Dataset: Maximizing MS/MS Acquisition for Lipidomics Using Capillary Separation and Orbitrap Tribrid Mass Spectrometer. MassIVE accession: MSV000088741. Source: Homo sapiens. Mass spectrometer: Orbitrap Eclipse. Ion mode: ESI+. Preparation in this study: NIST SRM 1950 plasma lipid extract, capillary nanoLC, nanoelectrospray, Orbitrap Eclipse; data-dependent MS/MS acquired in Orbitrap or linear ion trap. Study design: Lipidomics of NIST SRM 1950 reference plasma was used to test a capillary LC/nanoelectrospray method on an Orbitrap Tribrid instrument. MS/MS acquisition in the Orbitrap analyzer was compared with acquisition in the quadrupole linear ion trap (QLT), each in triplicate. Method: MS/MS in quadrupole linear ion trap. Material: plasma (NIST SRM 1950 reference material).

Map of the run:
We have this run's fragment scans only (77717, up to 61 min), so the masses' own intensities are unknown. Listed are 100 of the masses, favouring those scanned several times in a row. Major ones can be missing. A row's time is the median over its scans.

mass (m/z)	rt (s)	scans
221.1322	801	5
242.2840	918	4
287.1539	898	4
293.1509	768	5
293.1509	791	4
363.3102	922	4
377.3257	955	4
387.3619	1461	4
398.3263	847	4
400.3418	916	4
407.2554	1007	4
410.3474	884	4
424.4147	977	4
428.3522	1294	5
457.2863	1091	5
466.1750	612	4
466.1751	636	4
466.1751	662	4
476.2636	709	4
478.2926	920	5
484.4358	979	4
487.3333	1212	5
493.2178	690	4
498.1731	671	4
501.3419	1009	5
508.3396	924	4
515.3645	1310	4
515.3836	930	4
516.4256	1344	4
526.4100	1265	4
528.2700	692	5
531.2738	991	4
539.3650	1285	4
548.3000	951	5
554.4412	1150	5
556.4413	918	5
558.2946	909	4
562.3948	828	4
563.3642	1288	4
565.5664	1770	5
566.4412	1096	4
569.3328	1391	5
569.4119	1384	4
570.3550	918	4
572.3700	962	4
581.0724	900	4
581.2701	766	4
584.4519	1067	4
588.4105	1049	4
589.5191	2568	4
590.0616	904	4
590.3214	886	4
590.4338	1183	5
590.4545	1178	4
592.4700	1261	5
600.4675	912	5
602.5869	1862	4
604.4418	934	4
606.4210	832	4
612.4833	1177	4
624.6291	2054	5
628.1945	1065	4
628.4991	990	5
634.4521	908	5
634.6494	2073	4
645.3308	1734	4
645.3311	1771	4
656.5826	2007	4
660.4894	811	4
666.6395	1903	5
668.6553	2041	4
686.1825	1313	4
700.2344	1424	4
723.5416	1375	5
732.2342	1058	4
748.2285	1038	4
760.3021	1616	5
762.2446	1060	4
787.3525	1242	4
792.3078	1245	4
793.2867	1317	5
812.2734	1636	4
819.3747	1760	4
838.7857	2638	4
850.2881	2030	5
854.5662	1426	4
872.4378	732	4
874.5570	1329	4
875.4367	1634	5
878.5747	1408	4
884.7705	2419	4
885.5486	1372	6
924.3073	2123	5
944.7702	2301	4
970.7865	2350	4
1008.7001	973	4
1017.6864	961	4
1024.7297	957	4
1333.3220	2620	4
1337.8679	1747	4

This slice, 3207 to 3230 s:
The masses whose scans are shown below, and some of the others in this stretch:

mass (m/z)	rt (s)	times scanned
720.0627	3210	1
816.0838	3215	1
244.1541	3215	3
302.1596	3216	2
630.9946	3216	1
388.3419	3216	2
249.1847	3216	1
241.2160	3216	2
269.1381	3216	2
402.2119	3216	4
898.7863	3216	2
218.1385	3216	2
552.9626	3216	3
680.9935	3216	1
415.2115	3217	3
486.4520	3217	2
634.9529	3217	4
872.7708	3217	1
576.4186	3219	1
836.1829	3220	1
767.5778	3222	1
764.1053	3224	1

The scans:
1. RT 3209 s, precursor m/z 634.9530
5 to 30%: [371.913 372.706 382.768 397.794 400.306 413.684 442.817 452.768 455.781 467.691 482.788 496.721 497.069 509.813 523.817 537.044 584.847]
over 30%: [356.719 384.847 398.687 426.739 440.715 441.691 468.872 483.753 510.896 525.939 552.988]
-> Reads as inorganic or metal-containing ion. Confidence 0.65.

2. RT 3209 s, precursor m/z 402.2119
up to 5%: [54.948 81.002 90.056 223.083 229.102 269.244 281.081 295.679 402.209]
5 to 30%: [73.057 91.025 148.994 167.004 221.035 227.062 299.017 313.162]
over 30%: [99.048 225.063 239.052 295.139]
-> Reads as siloxane background ion. A better scan would help confirm this. Confidence 0.93.

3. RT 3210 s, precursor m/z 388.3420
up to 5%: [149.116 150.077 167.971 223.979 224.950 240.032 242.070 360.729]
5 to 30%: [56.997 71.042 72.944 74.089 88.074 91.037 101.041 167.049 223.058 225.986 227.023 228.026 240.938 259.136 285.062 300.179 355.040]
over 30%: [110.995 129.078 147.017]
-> Tentative composition C22H46NO4+.

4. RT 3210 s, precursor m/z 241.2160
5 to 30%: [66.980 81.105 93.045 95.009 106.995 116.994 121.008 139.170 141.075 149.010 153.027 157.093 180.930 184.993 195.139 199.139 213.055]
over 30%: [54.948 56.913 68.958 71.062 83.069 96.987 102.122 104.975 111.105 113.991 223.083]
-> No annotation.

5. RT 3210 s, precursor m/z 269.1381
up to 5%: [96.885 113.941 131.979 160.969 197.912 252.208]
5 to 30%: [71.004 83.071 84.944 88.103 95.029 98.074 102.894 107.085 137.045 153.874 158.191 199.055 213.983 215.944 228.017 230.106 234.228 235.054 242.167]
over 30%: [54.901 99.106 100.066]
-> Unassigned.

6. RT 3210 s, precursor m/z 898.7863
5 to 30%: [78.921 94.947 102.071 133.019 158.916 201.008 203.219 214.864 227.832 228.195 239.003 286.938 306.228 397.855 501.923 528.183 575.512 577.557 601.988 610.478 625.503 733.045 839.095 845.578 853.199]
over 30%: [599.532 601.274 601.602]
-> Tentative composition C57H104NO6+. Much of the strong signal is not assigned to this ion.

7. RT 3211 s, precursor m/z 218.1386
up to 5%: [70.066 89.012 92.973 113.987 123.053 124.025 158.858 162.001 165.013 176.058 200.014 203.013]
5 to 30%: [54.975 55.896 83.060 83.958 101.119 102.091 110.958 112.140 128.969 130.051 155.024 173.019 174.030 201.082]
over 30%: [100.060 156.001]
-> Tentative composition C10H20NO4+.

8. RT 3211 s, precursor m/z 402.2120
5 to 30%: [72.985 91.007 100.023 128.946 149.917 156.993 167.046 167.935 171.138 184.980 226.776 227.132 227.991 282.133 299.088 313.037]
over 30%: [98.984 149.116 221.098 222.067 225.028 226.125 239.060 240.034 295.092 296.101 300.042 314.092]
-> Reads as siloxane background ion. A better scan would help confirm this. Confidence 0.93.

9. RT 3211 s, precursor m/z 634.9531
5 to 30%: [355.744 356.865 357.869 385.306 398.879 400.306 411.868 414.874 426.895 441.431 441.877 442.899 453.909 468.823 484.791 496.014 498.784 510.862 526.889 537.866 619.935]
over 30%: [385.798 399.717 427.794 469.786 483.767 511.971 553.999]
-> Reads as inorganic or metal-containing ion. Confidence 0.65.

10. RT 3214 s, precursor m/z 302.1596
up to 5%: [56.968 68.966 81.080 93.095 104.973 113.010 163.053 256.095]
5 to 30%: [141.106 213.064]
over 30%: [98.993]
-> The ion is C14H24NO6+. A better scan would help confirm this. Much of the strong signal is not assigned to this ion.

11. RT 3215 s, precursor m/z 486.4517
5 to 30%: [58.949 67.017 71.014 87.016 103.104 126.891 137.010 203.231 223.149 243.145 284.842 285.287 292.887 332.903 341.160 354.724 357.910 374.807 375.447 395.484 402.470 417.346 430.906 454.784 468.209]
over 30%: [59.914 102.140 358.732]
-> Tentative composition C29H60NO4+. Much of the strong signal is not assigned to this ion.

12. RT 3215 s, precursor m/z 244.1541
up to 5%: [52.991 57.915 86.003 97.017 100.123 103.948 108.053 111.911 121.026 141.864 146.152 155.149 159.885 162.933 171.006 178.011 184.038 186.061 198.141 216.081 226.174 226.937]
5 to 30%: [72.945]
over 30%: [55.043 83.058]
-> The ion is C12H22NO4+. A better scan would help confirm this.

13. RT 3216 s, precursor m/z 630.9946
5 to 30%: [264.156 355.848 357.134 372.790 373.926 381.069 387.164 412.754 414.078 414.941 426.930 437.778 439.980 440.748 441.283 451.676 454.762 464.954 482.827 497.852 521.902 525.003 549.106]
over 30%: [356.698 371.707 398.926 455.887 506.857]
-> Reads as inorganic or metal-containing ion. Confidence 0.65.

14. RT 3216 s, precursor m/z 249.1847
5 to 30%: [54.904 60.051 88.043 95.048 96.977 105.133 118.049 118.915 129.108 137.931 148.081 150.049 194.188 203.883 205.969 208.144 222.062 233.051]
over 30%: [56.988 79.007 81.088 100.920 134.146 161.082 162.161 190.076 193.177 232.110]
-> Unassigned.

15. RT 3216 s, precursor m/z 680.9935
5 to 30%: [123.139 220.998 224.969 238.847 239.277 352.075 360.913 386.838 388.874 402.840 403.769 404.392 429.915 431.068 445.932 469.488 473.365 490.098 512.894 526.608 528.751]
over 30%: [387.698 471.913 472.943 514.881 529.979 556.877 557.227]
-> Reads as inorganic or metal-containing ion. Confidence 0.65.

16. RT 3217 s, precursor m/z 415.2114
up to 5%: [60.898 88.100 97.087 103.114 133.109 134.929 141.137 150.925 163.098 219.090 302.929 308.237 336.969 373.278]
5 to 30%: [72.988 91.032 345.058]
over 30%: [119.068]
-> Tentative composition C24H31O6+. A better scan would help confirm this. Much of the strong signal is not assigned to this ion.

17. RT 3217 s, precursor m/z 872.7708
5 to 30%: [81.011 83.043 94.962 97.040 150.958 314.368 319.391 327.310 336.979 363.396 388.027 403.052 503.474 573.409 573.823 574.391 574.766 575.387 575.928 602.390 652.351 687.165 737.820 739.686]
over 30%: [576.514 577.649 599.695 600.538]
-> Tentative composition C55H102NO6+.

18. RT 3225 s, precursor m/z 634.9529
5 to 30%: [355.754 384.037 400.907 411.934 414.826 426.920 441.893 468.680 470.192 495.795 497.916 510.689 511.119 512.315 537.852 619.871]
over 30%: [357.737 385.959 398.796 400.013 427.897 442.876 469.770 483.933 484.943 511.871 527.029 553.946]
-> Reads as inorganic or metal-containing ion. Confidence 0.65.

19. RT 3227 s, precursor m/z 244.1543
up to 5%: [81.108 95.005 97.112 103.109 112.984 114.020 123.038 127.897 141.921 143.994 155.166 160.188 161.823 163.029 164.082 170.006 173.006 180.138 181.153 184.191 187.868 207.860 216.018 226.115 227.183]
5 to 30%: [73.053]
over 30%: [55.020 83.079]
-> Tentative composition C12H22NO4+. Much of the strong signal is not assigned to this ion.

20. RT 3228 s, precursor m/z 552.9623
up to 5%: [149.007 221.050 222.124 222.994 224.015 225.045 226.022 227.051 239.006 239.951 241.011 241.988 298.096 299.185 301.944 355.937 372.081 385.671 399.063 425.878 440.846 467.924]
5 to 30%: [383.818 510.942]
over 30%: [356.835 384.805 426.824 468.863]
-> Reads as inorganic or metal-containing ion. Confidence 0.65.

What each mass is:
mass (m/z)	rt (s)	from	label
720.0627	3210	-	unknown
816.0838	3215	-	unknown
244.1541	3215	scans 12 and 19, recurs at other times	probably C12H22NO4+ (perhaps background, or a peak's tail)
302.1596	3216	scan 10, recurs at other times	probably C14H24NO6+ (the spectrum may be mixed) (perhaps background, or a peak's tail)
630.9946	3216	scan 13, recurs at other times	probably an inorganic or metal-containing ion (perhaps background, or a peak's tail)
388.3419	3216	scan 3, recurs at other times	tentatively C22H46NO4+ (perhaps background, or a peak's tail)
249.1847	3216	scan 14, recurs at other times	unknown (perhaps background, or a peak's tail)
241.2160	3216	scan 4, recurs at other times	unknown (perhaps background, or a peak's tail)
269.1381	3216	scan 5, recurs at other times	unknown (perhaps background, or a peak's tail)
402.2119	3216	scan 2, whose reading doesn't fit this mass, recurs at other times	unknown (perhaps background, or a peak's tail)
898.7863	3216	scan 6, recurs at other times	tentatively C57H104NO6+ (the spectrum may be mixed) (perhaps background, or a peak's tail)
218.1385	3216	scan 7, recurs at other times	tentatively C10H20NO4+ (perhaps background, or a peak's tail)
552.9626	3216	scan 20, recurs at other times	probably an inorganic or metal-containing ion (perhaps background, or a peak's tail)
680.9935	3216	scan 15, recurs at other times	probably an inorganic or metal-containing ion (perhaps background, or a peak's tail)
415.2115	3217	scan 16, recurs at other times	tentatively C24H31O6+ (the spectrum may be mixed) (perhaps background, or a peak's tail)
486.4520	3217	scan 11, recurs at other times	tentatively C29H60NO4+ (the spectrum may be mixed) (perhaps background, or a peak's tail)
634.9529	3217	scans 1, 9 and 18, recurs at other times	probably an inorganic or metal-containing ion (perhaps background, or a peak's tail)
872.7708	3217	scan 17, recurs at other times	tentatively C55H102NO6+ (perhaps background, or a peak's tail)
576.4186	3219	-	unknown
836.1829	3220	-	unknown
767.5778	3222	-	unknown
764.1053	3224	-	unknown